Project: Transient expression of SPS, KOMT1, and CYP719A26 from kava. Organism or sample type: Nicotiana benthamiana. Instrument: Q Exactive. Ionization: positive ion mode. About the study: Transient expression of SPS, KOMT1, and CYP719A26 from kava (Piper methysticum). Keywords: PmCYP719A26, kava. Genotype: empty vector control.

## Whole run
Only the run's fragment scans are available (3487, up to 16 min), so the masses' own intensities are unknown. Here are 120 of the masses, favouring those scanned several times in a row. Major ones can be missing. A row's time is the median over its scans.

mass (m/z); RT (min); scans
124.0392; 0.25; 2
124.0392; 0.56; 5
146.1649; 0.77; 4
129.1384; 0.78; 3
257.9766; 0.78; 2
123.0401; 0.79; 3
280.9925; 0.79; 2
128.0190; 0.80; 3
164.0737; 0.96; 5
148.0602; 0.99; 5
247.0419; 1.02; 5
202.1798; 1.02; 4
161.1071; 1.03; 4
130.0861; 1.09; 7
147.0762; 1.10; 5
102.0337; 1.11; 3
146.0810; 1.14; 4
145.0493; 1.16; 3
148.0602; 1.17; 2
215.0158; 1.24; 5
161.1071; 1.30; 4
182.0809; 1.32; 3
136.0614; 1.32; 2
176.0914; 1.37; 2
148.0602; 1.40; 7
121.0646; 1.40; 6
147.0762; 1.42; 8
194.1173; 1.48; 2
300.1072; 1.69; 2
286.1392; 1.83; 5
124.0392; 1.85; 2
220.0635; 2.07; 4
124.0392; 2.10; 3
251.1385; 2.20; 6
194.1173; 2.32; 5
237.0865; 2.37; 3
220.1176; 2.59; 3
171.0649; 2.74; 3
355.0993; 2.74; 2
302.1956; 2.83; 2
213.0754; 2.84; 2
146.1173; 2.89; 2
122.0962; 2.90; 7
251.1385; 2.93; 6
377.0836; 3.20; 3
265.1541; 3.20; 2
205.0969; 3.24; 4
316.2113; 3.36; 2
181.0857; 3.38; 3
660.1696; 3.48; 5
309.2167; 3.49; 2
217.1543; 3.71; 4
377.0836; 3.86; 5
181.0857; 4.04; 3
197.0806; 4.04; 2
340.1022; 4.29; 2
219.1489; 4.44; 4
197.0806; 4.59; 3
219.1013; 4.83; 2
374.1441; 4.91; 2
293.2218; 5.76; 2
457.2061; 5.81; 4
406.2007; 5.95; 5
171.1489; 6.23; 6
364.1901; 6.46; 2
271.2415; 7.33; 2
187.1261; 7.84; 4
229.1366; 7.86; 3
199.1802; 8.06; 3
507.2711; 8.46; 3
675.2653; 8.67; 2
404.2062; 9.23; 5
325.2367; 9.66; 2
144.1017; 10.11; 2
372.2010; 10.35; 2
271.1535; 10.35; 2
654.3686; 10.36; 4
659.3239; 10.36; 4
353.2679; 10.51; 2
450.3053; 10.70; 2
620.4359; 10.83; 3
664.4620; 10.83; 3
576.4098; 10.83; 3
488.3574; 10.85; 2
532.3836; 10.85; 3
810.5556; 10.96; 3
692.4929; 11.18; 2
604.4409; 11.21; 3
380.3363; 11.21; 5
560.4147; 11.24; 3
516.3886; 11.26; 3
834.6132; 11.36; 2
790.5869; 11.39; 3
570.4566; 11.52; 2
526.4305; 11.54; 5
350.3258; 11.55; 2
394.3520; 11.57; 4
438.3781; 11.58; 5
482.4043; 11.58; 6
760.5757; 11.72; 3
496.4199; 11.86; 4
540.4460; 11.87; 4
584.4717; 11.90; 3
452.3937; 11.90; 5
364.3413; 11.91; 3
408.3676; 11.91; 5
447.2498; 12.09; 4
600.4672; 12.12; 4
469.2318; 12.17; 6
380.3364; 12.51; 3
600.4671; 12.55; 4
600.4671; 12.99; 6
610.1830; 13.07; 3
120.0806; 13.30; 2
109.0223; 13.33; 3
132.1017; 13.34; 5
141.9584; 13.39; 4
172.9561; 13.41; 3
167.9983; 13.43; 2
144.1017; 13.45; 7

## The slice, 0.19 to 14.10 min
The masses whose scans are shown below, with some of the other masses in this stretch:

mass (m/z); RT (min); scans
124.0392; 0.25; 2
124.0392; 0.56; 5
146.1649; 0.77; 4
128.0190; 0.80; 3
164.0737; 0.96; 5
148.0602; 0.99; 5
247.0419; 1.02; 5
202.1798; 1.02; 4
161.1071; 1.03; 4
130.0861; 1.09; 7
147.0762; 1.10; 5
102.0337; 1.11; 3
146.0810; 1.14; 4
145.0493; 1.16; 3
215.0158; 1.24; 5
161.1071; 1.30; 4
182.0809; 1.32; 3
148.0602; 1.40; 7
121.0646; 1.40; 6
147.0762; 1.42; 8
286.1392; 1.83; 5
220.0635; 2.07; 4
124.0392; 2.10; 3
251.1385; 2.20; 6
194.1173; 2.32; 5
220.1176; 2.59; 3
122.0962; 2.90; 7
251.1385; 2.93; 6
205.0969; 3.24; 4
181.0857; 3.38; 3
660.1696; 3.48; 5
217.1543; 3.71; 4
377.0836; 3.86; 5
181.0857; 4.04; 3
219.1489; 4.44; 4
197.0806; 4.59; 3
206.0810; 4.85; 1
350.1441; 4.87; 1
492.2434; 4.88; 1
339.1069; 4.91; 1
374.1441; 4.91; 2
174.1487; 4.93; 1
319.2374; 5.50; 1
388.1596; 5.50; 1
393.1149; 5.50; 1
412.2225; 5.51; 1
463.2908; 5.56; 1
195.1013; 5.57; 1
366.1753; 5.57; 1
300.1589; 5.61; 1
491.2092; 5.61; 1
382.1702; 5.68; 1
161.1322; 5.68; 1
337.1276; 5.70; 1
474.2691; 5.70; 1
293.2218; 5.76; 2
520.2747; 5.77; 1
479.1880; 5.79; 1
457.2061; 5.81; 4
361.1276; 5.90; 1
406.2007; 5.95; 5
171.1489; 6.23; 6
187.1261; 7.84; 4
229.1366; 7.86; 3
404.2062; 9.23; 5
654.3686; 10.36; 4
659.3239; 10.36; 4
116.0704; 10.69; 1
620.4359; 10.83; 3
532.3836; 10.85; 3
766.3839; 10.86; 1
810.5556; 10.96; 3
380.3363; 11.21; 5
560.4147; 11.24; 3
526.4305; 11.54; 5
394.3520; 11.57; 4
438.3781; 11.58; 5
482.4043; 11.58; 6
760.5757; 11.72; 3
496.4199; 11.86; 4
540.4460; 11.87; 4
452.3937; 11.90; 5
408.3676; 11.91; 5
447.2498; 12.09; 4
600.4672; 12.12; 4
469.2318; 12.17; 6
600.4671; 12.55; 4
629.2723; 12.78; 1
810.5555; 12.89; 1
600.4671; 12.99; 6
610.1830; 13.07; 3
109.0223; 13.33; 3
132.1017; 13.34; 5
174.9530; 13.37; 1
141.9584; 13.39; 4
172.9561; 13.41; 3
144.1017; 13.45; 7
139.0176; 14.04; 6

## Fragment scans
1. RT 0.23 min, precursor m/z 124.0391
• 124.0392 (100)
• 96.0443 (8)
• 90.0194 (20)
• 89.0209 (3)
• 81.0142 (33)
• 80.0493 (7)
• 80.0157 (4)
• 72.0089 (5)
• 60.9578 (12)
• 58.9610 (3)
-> Composition C6H6NO2+; not identified further.

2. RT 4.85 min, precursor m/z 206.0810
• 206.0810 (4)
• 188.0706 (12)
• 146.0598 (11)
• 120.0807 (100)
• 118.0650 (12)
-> Composition C11H12NO3+; not identified further. Possibly formed in the source. (p = 1.00).
Peaks:
- 118.0650 C8H8N+ (loss of C3H4O3)
- 120.0807 C8H10N+ (loss of C3H2O3)
- 146.0598 C9H8NO+ (loss of C2H4O2)
- 188.0706 C11H10NO2+ (loss of H2O)
- 206.0810 C11H12NO3+ (precursor)

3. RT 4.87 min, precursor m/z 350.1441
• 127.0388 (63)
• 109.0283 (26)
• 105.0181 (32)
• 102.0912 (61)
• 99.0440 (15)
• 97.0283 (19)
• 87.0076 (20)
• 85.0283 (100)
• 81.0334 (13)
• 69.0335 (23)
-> Composition C14H24NO9+; not identified further. (p = 0.97).
Peaks:
- 69.0335 C4H5O+
- 81.0334 C5H5O+
- 85.0283 C4H5O2+
- 87.0076 C3H3O3+
- 97.0283 C5H5O2+
- 99.0440 C5H7O2+
- 105.0181 C3H5O4+
- 109.0283 C6H5O2+
- 127.0388 C6H7O3+

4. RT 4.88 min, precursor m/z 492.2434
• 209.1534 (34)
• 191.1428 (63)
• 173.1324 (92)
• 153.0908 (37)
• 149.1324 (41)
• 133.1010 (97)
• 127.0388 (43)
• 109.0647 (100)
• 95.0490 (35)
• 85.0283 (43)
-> Likely formula C22H34O11 ([M+NH4]+, ion C22H38NO11+). (p = 0.99).
Peaks:
- 85.0283 C4H5O2+
- 95.0490 C6H7O+
- 109.0647 C7H9O+
- 127.0388 C6H7O3+
- 133.1010 C10H13+
- 149.1324 C11H17+
- 153.0908 C9H13O2+
- 173.1324 C13H17+
- 191.1428 C13H19O+
- 209.1534 C13H21O2+

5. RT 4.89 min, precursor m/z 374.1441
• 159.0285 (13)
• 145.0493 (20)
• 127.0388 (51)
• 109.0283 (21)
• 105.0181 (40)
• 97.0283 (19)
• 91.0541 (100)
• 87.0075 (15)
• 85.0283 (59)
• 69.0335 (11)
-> [M+NH4]+ of C16H20O9; a weak lead is O=C(O)CC(=O)OCC1OC(OCc2ccccc2)C(O)C(O)C1O or something close to it. (p = 0.56).
Peaks:
- 69.0335 C4H5O+
- 85.0283 C4H5O2+
- 87.0075 C3H3O3+
- 91.0541 C7H7+
- 97.0283 C5H5O2+
- 105.0181 C3H5O4+
- 109.0283 C6H5O2+
- 127.0388 C6H7O3+
- 145.0493 C6H9O4+
- 159.0285 C6H7O5+

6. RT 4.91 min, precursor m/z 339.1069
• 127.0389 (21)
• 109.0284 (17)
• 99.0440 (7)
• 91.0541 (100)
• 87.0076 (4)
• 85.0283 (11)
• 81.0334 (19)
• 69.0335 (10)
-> Elutes with scan 5, and together they fit one molecule, C16H20O9, as [M+NH4]+ there and [M+H-H2O]+ here. The ion is then C16H19O8+.
Peaks:
- 69.0335 C4H5O+
- 81.0334 C5H5O+
- 85.0283 C4H5O2+
- 87.0076 C3H3O3+
- 91.0541 C7H7+
- 99.0440 C5H7O2+
- 109.0284 C6H5O2+
- 127.0389 C6H7O3+

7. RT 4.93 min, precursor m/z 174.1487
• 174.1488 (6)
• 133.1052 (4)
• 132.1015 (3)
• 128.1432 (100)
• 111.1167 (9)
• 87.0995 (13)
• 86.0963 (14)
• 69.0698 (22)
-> Likely formula C9H19NO2 ([M+H]+, ion C9H20NO2+). (p = 0.99).
Peaks:
- 69.0698 C5H9+ (loss of C4H11NO2)
- 86.0963 C5H12N+ (loss of C4H8O2)
- 111.1167 C8H15+ (loss of CH5NO2)
- 128.1432 C8H18N+ (loss of CH2O2)
- 174.1488 C9H20NO2+ (precursor)
Candidates for C9H19NO2 [M+H]+, with the chance of each:
- 2-Aminononanoic acid, CCCCCCCC(N)C(=O)O: 0.19
- 2-Amino-7-methyloctanoic acid, CC(C)CCCCC(N)C(=O)O: 0.05
- not listed: 0.76

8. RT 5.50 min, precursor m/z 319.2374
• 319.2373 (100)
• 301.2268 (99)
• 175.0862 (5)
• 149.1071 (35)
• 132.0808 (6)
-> Likely formula C19H30N2O2 ([M+H]+, ion C19H31N2O2+). (p = 1.00).
Peaks:
- 132.0808 C9H10N+ (loss of C10H21NO2)
- 149.1071 C9H13N2+ (loss of C10H18O2)
- 175.0862 C10H11N2O+ (loss of C9H20O)
- 301.2268 C19H29N2O+ (loss of H2O)
- 319.2373 C19H31N2O2+ (precursor)

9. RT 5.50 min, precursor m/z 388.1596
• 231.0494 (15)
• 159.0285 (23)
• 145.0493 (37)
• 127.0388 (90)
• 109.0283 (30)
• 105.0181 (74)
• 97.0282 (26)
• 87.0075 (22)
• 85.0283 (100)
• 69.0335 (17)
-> Likely formula C17H22O9 ([M+NH4]+, ion C17H26NO9+). (p = 0.99).
Peaks:
- 69.0335 C4H5O+
- 85.0283 C4H5O2+
- 87.0075 C3H3O3+
- 97.0282 C5H5O2+
- 105.0181 C3H5O4+
- 109.0283 C6H5O2+
- 127.0388 C6H7O3+
- 145.0493 C6H9O4+
- 159.0285 C6H7O5+
- 231.0494 C9H11O7+ (loss of C8H15NO2)
Candidates for C17H22O9 [M+NH4]+, with the chance of each:
- O=C(O)CC(=O)OCC1OC(OCCc2ccccc2)C(O)C(O)C1O (in silico): 0.15
- not listed: 0.85

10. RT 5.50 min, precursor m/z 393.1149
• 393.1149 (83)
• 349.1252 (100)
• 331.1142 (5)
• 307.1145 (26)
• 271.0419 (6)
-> Elutes with scan 9, and together they fit one molecule, C17H22O9, as [M+NH4]+ there and [M+Na]+ here. So this ion is probably C17H22NaO9+.
Peaks:
- 271.0419 C9H12NaO8+ (loss of C8H10O)
- 307.1145 C14H20NaO6+ (loss of C3H2O3)
- 331.1142 C16H20NaO6+ (loss of CH2O3)
- 349.1252 C16H22NaO7+ (loss of CO2)
- 393.1149 C17H22NaO9+ (precursor)

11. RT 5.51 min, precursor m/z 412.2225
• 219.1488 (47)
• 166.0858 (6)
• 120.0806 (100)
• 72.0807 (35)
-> Likely formula C23H29N3O4 ([M+H]+, ion C23H30N3O4+). (p = 1.00).
Peaks:
- 72.0807 C4H10N+
- 120.0806 C8H10N+
- 166.0858 C9H12NO2+
- 219.1488 C13H19N2O+ (loss of C10H11NO3)

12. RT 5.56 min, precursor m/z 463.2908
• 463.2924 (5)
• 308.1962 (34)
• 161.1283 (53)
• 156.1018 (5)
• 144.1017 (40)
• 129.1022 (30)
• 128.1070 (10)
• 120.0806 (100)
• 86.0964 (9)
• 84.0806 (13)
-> Likely formula C24H38N4O5 ([M+H]+, ion C24H39N4O5+). (p = 1.00).
Peaks:
- 84.0806 C5H10N+
- 86.0964 C5H12N+
- 120.0806 C8H10N+
- 128.1070 C7H14NO+
- 129.1022 C6H13N2O+
- 144.1017 C7H14NO2+
- 156.1018 C8H14NO2+
- 161.1283 C7H17N2O2+
- 308.1962 C16H26N3O3+ (loss of C8H13NO2)
- 463.2924 C24H39N4O5+ (precursor)
Candidates for C24H38N4O5 [M+H]+, with the chance of each:
- COC(=O)C(CCCCN)NC(=O)C(Cc1ccccc1)NC(=O)C(CC(C)C)NC(C)=O (in silico): 0.14
- CCC(C)C(NC(C)=O)C(=O)NC(Cc1ccccc1)C(=O)NC(CCCCN)C(=O)OC (in silico): 0.05
- not listed: 0.81

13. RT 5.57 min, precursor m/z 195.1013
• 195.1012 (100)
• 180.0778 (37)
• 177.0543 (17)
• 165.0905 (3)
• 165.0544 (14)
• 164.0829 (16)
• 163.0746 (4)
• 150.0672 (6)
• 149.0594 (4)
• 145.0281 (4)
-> Composition C11H15O3+; not identified further. (p = 1.00).
Peaks:
- 149.0594 C9H9O2+ (loss of C2H6O)
- 150.0672 C9H10O2+•
- 163.0746 C10H11O2+ (loss of CH4O)
- 164.0829 C10H12O2+•
- 165.0544 C9H9O3+ (loss of C2H6)
- 165.0905 C10H13O2+ (loss of CH2O)
- 180.0778 C10H12O3+•
- 195.1012 C11H15O3+ (precursor)

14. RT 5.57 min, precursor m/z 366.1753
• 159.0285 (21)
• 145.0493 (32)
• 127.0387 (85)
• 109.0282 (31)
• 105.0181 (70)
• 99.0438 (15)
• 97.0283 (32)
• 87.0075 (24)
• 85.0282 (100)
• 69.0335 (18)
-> Likely formula C15H24O9 ([M+NH4]+, ion C15H28NO9+). (p = 1.00).
Peaks:
- 69.0335 C4H5O+
- 85.0282 C4H5O2+
- 87.0075 C3H3O3+
- 97.0283 C5H5O2+
- 99.0438 C5H7O2+
- 105.0181 C3H5O4+
- 109.0282 C6H5O2+
- 127.0387 C6H7O3+
- 145.0493 C6H9O4+
- 159.0285 C6H7O5+
Candidates for C15H24O9 [M+NH4]+, with the chance of each:
- CCC=CCCOC1OC(COC(=O)CC(=O)O)C(O)C(O)C1O: 0.43
- not listed: 0.57

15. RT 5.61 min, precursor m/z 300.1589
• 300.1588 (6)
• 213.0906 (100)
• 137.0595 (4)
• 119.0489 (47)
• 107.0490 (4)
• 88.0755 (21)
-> Likely formula C18H21NO3 ([M+H]+, ion C18H22NO3+). (p = 0.99).
Peaks:
- 88.0755 C4H10NO+
- 119.0489 C8H7O+ (loss of C10H15NO2)
- 137.0595 C8H9O2+ (loss of C10H13NO)
- 213.0906 C14H13O2+ (loss of C4H9NO)
- 300.1588 C18H22NO3+ (precursor)

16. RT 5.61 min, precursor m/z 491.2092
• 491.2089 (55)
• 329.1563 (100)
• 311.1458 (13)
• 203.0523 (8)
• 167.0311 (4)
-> Likely formula C20H36O12 ([M+Na]+, ion C20H36NaO12+). (p = 0.98).
Peaks:
- 203.0523 C6H12NaO6+
- 311.1458 C14H24NaO6+ (loss of C6H12O6)
- 329.1563 C14H26NaO7+ (loss of C6H10O5)
- 491.2089 C20H36NaO12+ (precursor)

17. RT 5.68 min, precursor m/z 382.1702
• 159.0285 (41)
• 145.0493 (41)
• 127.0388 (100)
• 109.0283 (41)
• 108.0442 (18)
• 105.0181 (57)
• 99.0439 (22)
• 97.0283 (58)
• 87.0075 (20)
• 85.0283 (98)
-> Likely formula C15H24O10 ([M+NH4]+, ion C15H28NO10+). (p = 0.91).
Peaks:
- 85.0283 C4H5O2+
- 87.0075 C3H3O3+
- 97.0283 C5H5O2+
- 99.0439 C5H7O2+
- 105.0181 C3H5O4+
- 109.0283 C6H5O2+
- 127.0388 C6H7O3+
- 145.0493 C6H9O4+
- 159.0285 C6H7O5+
Candidates for C15H24O10 [M+NH4]+, with the chance of each:
- CCCCCC(=O)OC1OC(COC(=O)CC(=O)O)C(O)C(O)C1O (in silico): 0.20
- not listed: 0.80

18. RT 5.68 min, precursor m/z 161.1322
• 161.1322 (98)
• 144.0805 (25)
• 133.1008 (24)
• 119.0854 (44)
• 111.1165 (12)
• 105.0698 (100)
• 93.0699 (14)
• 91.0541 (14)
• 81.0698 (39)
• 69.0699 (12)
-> Composition C12H17+; not identified further. Possibly formed in the source. (p = 0.99).
Peaks:
- 69.0699 C5H9+ (loss of C7H8)
- 81.0698 C6H9+ (loss of C6H8)
- 91.0541 C7H7+ (loss of C5H10)
- 93.0699 C7H9+ (loss of C5H8)
- 105.0698 C8H9+ (loss of C4H8)
- 111.1165 C8H15+ (loss of C4H2)
- 119.0854 C9H11+ (loss of C3H6)
- 133.1008 C10H13+ (loss of C2H4)
- 161.1322 C12H17+ (precursor)

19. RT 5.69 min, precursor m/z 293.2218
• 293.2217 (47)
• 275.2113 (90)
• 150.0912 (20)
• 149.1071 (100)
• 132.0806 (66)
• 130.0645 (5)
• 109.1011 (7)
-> Likely formula C17H28N2O2 ([M+H]+, ion C17H29N2O2+). (p = 0.98).
Peaks:
- 109.1011 C8H13+ (loss of C9H16N2O2)
- 130.0645 C9H8N+
- 132.0806 C9H10N+ (loss of C8H19NO2)
- 149.1071 C9H13N2+ (loss of C8H16O2)
- 150.0912 C9H12NO+ (loss of C8H17NO)
- 275.2113 C17H27N2O+ (loss of H2O)
- 293.2217 C17H29N2O2+ (precursor)
Candidates for C17H28N2O2 [M+H]+, with the chance of each:
- CCCCCCCC(=O)NCCCC(O)c1cccnc1 (in silico): 0.20
- not listed: 0.80

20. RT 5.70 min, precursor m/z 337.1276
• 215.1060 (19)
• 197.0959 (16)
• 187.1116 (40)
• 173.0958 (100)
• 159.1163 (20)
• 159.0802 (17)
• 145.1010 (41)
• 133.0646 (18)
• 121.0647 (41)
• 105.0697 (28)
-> Likely formula C17H20O7 ([M+H]+, ion C17H21O7+). (p = 0.81).
Peaks:
- 105.0697 C8H9+
- 121.0647 C8H9O+
- 133.0646 C9H9O+
- 145.1010 C11H13+ (loss of C6H8O7)
- 159.0802 C11H11O+ (loss of C6H10O6)
- 159.1163 C12H15+ (loss of C5H6O7)
- 173.0958 C12H13O+ (loss of C5H8O6)
- 187.1116 C13H15O+ (loss of C4H6O6)
- 197.0959 C14H13O+ (loss of C3H8O6)
- 215.1060 C14H15O2+ (loss of C3H6O5)

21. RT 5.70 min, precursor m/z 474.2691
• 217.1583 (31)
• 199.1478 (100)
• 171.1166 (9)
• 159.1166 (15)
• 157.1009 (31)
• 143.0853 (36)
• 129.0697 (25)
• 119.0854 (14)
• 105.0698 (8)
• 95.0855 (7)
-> Likely formula C23H36O9 ([M+NH4]+, ion C23H40NO9+). (p = 0.99).
Peaks:
- 95.0855 C7H11+
- 105.0698 C8H9+
- 119.0854 C9H11+
- 129.0697 C10H9+
- 143.0853 C11H11+
- 157.1009 C12H13+
- 159.1166 C12H15+
- 171.1166 C13H15+
- 199.1478 C15H19+
- 217.1583 C15H21O+

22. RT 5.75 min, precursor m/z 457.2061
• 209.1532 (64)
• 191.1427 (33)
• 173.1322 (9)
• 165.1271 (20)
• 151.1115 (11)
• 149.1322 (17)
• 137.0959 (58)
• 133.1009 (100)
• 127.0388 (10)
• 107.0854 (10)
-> Composition C22H33O10+; not identified further. (p = 1.00). Class: Fatty Acyls.
Peaks:
- 107.0854 C8H11+
- 127.0388 C6H7O3+
- 133.1009 C10H13+
- 137.0959 C9H13O+
- 149.1322 C11H17+
- 151.1115 C10H15O+
- 165.1271 C11H17O+
- 173.1322 C13H17+
- 191.1427 C13H19O+
- 209.1532 C13H21O2+

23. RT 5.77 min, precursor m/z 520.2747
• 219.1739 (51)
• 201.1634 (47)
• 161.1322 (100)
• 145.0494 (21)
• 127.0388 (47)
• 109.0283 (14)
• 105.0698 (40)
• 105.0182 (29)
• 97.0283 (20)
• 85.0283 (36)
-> Likely formula C24H38O11 ([M+NH4]+, ion C24H42NO11+). (p = 0.99).
Peaks:
- 85.0283 C4H5O2+
- 97.0283 C5H5O2+
- 105.0182 C3H5O4+
- 105.0698 C8H9+
- 109.0283 C6H5O2+
- 127.0388 C6H7O3+
- 145.0494 C6H9O4+
- 161.1322 C12H17+
- 201.1634 C15H21+
- 219.1739 C15H23O+

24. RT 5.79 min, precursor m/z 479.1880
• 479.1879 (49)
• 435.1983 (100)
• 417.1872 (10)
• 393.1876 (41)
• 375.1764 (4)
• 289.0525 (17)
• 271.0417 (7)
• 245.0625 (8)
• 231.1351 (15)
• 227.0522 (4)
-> Likely formula C22H32O10 ([M+Na]+, ion C22H32NaO10+). (p = 0.97).
Peaks:
- 231.1351 C13H20NaO2+
- 245.0625 C8H14NaO7+
- 271.0417 C9H12NaO8+
- 289.0525 C9H14NaO9+ (loss of C13H18O)
- 393.1876 C19H30NaO7+ (loss of C3H2O3)
- 417.1872 C21H30NaO7+ (loss of CH2O3)
- 435.1983 C21H32NaO8+ (loss of CO2)
- 479.1879 C22H32NaO10+ (precursor)
Candidates for C22H32O10 [M+Na]+, with the chance of each:
- CC1=CC(=O)CC(C)(C)C1C=CC(C)OC1OC(COC(=O)CC(=O)O)C(O)C(O)C1O (in silico): 0.16
- not listed: 0.84

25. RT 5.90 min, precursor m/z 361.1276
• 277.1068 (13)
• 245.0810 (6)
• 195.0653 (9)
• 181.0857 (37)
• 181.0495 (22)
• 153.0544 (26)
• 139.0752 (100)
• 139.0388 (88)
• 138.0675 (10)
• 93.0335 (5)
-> Likely formula C19H20O7 ([M+H]+, ion C19H21O7+). (p = 0.99).
Peaks:
- 93.0335 C6H5O+
- 138.0675 C8H10O2+•
- 139.0388 C7H7O3+
- 139.0752 C8H11O2+
- 153.0544 C8H9O3+
- 181.0495 C9H9O4+ (loss of C10H12O3)
- 181.0857 C10H13O3+ (loss of C9H8O4)
- 195.0653 C10H11O4+ (loss of C9H10O3)
- 245.0810 C14H13O4+ (loss of C5H8O3)
- 277.1068 C15H17O5+ (loss of C4H4O2)

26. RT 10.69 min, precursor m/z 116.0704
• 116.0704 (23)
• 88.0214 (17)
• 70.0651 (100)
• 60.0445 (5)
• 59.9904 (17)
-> Tentatively Proline, O=C(O)C1CCCN1 (C5H9NO2, [M+H]+). (p = 0.60).
Peaks:
- 60.0445 C2H6NO+ (loss of C3H4O)
- 70.0651 C4H8N+ (loss of CH2O2)
- 116.0704 C5H10NO2+ (precursor)
Candidates for C5H9NO2 [M+H]+, with the chance of each:
- Proline, O=C(O)C1CCCN1: 0.60
- 2-(prop-1-enylamino)acetic acid, CC=CNCC(=O)O: 0.04
- not listed: 0.36

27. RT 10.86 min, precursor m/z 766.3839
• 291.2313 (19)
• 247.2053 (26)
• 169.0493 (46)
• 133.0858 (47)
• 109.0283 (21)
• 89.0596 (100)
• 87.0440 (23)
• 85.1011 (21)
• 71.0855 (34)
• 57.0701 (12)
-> Likely formula C35H56O17 ([M+NH4]+, ion C35H60NO17+). (p = 0.88).
Peaks:
- 57.0701 C4H9+
- 71.0855 C5H11+
- 85.1011 C6H13+
- 87.0440 C4H7O2+
- 89.0596 C4H9O2+
- 109.0283 C6H5O2+
- 133.0858 C6H13O3+
- 169.0493 C8H9O4+
- 247.2053 C17H27O+
- 291.2313 C19H31O2+

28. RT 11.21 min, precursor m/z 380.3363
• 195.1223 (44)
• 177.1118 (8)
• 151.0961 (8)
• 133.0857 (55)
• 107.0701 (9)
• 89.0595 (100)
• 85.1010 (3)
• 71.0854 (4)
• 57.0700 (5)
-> [M+NH4]+ of C20H42O5; probably 3,6,9,12-Tetraoxatetracosan-1-ol, CCCCCCCCCCCCOCCOCCOCCOCCO or a near isomer. (p = 0.84).
Peaks:
- 57.0700 C4H9+
- 107.0701 C4H11O3+
- 151.0961 C6H15O4+
- 195.1223 C8H19O5+ (loss of C12H27N)
Candidates for C20H42O5 [M+NH4]+, with the chance of each:
- 3,6,9,12-Tetraoxatetracosan-1-ol, CCCCCCCCCCCCOCCOCCOCCOCCO: 0.35
- 2-[2-[2-(2-dodecan-2-yloxyethoxy)ethoxy]ethoxy]ethanol, CCCCCCCCCCC(C)OCCOCCOCCOCCO: 0.09
- 2-[2-[2-(2-dodecan-3-yloxyethoxy)ethoxy]ethoxy]ethanol, CCCCCCCCCC(CC)OCCOCCOCCOCCO: 0.06
- not listed: 0.50

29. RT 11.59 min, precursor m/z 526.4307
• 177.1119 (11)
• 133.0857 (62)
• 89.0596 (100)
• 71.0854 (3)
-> [M+NH4]+ of C27H56O8; a weak lead is CCCCCCCCCCCCCOCCOCCOCCOCCOCCOCCOCCO or something close to it. (p = 0.69)

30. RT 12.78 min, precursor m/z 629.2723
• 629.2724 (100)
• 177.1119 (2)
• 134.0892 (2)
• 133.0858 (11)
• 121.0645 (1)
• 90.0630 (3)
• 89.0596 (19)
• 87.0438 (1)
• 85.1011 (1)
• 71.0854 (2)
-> By mass alone: 133.0858 C6H13O3+, 89.0596 C4H9O2+, 87.0438 C4H7O2+, 71.0854 C5H11+. Often a marker: 133.0858 (polyethylene glycol unit), 89.0596 (polyethylene glycol unit); isomers are possible. Ranked ion formulas (unconfirmed): C37H41O9+ 0.13. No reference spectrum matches.

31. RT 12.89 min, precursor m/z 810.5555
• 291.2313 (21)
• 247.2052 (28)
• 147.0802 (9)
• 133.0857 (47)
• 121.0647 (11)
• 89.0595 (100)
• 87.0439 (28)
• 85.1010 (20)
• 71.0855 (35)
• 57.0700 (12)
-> [M+NH4]+ of C41H76O14; a weak lead is CCCCCCCCCc1ccc(OCCOCCOCCOCCOCCOCCOCCOCCOCCOCCOCCOCCOCCO)cc1 or something close to it. (p = 0.52).
Peaks:
- 57.0700 C4H9+
- 71.0855 C5H11+
- 85.1010 C6H13+
- 87.0439 C4H7O2+
- 89.0595 C4H9O2+
- 121.0647 C8H9O+
- 133.0857 C6H13O3+
- 147.0802 C10H11O+
- 247.2052 C17H27O+
- 291.2313 C19H31O2+
Candidates for C41H76O14 [M+NH4]+, with the chance of each:
- CCCCCCCCCc1ccc(OCCOCCOCCOCCOCCOCCOCCOCCOCCOCCOCCOCCOCCO)cc1: 0.27
- CCCCCCC(C)(C)c1ccc(OCCOCCOCCOCCOCCOCCOCCOCCOCCOCCOCCOCCOCCO)cc1: 0.07
- CCC(C)CCC(CC)c1ccc(OCCOCCOCCOCCOCCOCCOCCOCCOCCOCCOCCOCCOCCO)cc1: 0.05
- CCCCCC(C)(CC)c1ccc(OCCOCCOCCOCCOCCOCCOCCOCCOCCOCCOCCOCCOCCO)cc1: 0.04
- not listed: 0.57

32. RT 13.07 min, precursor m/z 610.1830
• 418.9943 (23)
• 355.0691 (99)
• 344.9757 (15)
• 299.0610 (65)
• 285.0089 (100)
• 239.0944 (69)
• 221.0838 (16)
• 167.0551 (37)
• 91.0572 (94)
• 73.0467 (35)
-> Likely siloxane background ion. (p = 0.95)

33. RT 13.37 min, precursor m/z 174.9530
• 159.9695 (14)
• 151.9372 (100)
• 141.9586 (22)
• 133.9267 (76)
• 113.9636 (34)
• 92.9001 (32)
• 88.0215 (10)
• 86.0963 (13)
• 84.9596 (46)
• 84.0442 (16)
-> Likely inorganic or metal-containing ion. (p = 0.80)

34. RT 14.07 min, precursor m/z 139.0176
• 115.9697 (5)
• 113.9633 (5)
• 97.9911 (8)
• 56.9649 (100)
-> Reads as calcium adduct ion (CaC4H7N2O+). A better scan would help confirm this. (p = 0.90)

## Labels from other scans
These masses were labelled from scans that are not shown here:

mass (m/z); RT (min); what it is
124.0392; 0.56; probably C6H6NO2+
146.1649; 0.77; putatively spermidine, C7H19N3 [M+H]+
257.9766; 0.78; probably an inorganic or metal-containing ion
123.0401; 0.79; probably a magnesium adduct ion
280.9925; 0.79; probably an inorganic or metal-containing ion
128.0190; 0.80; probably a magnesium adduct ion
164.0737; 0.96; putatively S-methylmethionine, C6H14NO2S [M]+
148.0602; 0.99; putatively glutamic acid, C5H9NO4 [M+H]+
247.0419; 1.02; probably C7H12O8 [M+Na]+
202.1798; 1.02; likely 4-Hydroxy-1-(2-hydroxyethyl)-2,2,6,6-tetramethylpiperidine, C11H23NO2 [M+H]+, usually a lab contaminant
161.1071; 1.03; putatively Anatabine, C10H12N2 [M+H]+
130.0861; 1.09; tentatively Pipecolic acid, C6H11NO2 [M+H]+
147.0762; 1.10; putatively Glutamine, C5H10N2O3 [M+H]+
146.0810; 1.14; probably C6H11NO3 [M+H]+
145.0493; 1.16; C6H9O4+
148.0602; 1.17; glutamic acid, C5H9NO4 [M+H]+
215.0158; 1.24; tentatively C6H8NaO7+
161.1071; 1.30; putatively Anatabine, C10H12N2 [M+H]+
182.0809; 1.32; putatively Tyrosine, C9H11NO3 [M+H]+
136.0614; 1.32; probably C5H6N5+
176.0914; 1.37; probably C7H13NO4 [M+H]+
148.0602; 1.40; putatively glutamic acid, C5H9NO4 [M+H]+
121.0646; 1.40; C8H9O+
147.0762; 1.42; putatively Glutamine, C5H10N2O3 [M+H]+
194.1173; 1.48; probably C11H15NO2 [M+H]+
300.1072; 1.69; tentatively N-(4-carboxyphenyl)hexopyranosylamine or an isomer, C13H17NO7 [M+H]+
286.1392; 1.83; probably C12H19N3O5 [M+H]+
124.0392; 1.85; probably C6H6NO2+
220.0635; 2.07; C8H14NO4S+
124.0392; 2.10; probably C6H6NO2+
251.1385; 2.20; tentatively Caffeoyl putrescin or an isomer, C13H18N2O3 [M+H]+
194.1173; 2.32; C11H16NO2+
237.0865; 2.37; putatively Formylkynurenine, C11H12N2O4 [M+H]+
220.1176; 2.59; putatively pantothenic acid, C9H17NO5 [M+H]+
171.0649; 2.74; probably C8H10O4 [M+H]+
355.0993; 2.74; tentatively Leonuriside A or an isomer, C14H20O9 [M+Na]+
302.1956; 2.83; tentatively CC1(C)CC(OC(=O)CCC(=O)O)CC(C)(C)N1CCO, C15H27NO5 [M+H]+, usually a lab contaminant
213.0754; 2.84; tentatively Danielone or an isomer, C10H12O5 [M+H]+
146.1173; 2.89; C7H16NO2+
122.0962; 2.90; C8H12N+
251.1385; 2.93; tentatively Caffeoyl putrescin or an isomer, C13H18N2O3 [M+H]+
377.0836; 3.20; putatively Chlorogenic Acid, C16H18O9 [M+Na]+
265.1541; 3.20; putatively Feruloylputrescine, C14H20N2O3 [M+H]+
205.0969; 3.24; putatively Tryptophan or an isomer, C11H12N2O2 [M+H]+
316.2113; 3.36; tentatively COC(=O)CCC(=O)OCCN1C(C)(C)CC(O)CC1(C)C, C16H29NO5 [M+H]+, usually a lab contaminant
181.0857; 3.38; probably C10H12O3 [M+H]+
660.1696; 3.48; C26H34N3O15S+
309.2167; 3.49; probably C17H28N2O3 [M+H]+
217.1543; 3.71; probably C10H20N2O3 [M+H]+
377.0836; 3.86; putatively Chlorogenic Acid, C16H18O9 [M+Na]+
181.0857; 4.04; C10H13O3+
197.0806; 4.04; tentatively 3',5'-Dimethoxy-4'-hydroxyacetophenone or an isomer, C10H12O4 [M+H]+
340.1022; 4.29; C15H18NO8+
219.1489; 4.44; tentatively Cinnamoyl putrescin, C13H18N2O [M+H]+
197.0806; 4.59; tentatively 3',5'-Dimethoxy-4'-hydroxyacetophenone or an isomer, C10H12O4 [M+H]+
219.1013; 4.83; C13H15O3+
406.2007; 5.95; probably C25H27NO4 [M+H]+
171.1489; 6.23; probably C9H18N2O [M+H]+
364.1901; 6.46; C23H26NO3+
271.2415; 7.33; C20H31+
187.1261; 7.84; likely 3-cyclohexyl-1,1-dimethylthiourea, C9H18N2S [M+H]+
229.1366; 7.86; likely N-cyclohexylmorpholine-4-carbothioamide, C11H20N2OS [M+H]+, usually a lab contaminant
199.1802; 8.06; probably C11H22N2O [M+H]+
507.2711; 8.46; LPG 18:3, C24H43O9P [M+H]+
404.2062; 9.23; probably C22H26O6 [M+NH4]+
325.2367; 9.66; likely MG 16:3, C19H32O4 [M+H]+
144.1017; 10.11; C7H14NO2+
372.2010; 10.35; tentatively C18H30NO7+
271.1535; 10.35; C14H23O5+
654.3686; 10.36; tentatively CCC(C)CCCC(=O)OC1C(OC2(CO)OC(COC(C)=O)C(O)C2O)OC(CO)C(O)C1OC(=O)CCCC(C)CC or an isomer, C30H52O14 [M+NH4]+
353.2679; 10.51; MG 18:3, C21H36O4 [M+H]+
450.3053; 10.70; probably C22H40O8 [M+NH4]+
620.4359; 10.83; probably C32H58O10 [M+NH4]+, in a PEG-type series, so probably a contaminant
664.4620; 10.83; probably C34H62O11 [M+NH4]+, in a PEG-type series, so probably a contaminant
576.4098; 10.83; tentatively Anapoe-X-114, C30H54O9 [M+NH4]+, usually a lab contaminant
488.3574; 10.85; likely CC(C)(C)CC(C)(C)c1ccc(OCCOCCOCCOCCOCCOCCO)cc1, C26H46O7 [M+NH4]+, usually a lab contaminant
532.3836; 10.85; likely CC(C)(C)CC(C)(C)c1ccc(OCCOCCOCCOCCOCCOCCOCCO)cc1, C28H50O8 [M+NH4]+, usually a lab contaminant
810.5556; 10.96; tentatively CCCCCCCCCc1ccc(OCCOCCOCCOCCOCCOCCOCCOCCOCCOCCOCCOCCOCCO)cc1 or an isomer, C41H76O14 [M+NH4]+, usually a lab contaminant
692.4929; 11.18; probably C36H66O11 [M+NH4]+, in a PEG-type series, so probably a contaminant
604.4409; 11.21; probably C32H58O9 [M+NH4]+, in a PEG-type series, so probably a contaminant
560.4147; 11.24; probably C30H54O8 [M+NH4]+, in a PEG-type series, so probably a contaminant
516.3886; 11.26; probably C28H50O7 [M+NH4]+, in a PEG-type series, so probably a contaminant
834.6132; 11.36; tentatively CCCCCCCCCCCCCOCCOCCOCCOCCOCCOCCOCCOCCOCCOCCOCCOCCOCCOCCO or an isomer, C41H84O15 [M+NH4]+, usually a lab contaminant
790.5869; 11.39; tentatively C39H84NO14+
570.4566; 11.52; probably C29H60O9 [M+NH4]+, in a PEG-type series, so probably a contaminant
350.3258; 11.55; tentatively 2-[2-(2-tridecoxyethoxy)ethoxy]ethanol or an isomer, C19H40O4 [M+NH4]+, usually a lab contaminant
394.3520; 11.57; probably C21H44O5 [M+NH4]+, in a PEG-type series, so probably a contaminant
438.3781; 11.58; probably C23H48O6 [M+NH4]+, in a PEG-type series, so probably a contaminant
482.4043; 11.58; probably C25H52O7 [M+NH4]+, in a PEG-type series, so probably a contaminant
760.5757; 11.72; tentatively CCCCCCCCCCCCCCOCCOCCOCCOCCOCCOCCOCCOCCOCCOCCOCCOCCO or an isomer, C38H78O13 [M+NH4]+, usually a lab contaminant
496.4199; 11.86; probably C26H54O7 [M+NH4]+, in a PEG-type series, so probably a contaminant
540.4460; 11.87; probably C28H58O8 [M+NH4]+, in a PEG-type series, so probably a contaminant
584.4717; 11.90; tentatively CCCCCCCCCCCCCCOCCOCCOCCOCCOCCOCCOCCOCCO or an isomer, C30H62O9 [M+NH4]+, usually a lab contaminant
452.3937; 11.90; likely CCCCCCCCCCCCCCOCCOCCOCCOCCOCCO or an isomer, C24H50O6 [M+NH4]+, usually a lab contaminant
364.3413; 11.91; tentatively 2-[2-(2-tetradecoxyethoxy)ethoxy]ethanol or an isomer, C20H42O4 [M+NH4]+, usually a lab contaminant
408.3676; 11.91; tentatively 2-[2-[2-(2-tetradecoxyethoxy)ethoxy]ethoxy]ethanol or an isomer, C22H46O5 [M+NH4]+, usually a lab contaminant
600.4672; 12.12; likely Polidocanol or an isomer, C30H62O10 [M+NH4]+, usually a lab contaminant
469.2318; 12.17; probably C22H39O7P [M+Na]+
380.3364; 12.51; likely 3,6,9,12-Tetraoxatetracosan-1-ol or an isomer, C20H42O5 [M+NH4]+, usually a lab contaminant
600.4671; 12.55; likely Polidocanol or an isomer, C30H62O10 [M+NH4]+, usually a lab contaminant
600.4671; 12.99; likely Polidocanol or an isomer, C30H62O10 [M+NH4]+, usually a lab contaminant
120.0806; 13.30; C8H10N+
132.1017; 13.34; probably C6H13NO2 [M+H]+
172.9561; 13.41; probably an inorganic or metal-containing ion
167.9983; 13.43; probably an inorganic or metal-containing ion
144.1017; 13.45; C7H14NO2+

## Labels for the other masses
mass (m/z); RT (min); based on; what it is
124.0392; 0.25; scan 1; probably C6H6NO2+
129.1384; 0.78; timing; probably [M+H-NH3]+ of the molecule that gives 146.1649 (putatively spermidine)
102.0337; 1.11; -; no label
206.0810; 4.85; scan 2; C11H12NO3+
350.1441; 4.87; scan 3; C14H24NO9+
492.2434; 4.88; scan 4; probably C22H34O11 [M+NH4]+
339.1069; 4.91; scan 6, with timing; probably [M+H-H2O]+ of the molecule that gives 374.1441 (tentatively O=C(O)CC(=O)OCC1OC(OCc2ccccc2)C(O)C(O)C1O or an isomer)
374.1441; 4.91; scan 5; tentatively O=C(O)CC(=O)OCC1OC(OCc2ccccc2)C(O)C(O)C1O or an isomer, C16H20O9 [M+NH4]+
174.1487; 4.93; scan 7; probably C9H19NO2 [M+H]+
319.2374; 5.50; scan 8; probably C19H30N2O2 [M+H]+
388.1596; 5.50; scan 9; probably C17H22O9 [M+NH4]+
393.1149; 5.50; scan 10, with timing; probably [M+Na]+ of the molecule that gives 388.1596 (C17H22O9)
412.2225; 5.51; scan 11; probably C23H29N3O4 [M+H]+
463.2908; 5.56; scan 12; probably C24H38N4O5 [M+H]+
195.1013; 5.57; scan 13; C11H15O3+
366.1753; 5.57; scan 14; probably C15H24O9 [M+NH4]+
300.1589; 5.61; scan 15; probably C18H21NO3 [M+H]+
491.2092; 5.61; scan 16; probably C20H36O12 [M+Na]+
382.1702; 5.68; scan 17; probably C15H24O10 [M+NH4]+
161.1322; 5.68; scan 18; C12H17+
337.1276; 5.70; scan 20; probably C17H20O7 [M+H]+
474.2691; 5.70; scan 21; probably C23H36O9 [M+NH4]+
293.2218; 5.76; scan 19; probably C17H28N2O2 [M+H]+
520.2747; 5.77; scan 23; probably C24H38O11 [M+NH4]+
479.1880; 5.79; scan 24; probably C22H32O10 [M+Na]+
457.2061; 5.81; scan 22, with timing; probably [M+H]+ of the molecule that gives 479.1880 (C22H32O10)
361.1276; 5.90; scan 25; probably C19H20O7 [M+H]+
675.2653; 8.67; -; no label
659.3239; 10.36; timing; probably [M+Na]+ of the molecule that gives 654.3686 (C30H52O14)
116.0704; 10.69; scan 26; tentatively Proline, C5H9NO2 [M+H]+
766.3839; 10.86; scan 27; probably C35H56O17 [M+NH4]+
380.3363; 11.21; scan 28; likely 3,6,9,12-Tetraoxatetracosan-1-ol or an isomer, C20H42O5 [M+NH4]+, usually a lab contaminant
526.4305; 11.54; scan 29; tentatively CCCCCCCCCCCCCOCCOCCOCCOCCOCCOCCOCCO or an isomer, C27H56O8 [M+NH4]+, usually a lab contaminant
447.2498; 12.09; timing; probably [M+H]+ of the molecule that gives 469.2318 (C22H39O7P)
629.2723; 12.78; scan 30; no label
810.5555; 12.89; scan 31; tentatively CCCCCCCCCc1ccc(OCCOCCOCCOCCOCCOCCOCCOCCOCCOCCOCCOCCOCCO)cc1 or an isomer, C41H76O14 [M+NH4]+, usually a lab contaminant
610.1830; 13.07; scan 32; probably a siloxane background ion
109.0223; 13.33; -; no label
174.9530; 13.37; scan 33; probably an inorganic or metal-containing ion
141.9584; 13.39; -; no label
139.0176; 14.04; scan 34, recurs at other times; probably a calcium adduct ion (perhaps background, or a peak's tail)

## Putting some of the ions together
- At 0.77 min, 2 masses probably come from one molecule, putatively spermidine (C7H19N3): 146.1649 [M+H]+ and 129.1384 [M+H-NH3]+.
- At 4.91 min, 2 masses probably come from one molecule, tentatively O=C(O)CC(=O)OCC1OC(OCc2ccccc2)C(O)C(O)C1O or an isomer (C16H20O9): 374.1441 [M+NH4]+ and 339.1069 [M+H-H2O]+.
- At 5.50 min, 2 masses probably come from one molecule, C17H22O9: 388.1596 [M+NH4]+ and 393.1149 [M+Na]+.
- At 5.79 min, 2 masses probably come from one molecule, C22H32O10: 479.1880 [M+Na]+ and 457.2061 [M+H]+.
- At 10.36 min, 2 masses probably come from one molecule, tentatively CCC(C)CCCC(=O)OC1C(OC2(CO)OC(COC(C)=O)C(O)C2O)OC(CO)C(O)C1OC(=O)CCCC(C)CC or an isomer (C30H52O14): 654.3686 [M+NH4]+ and 659.3239 [M+Na]+.
- At 12.17 min, 2 masses probably come from one molecule, C22H39O7P: 469.2318 [M+Na]+ and 447.2498 [M+H]+.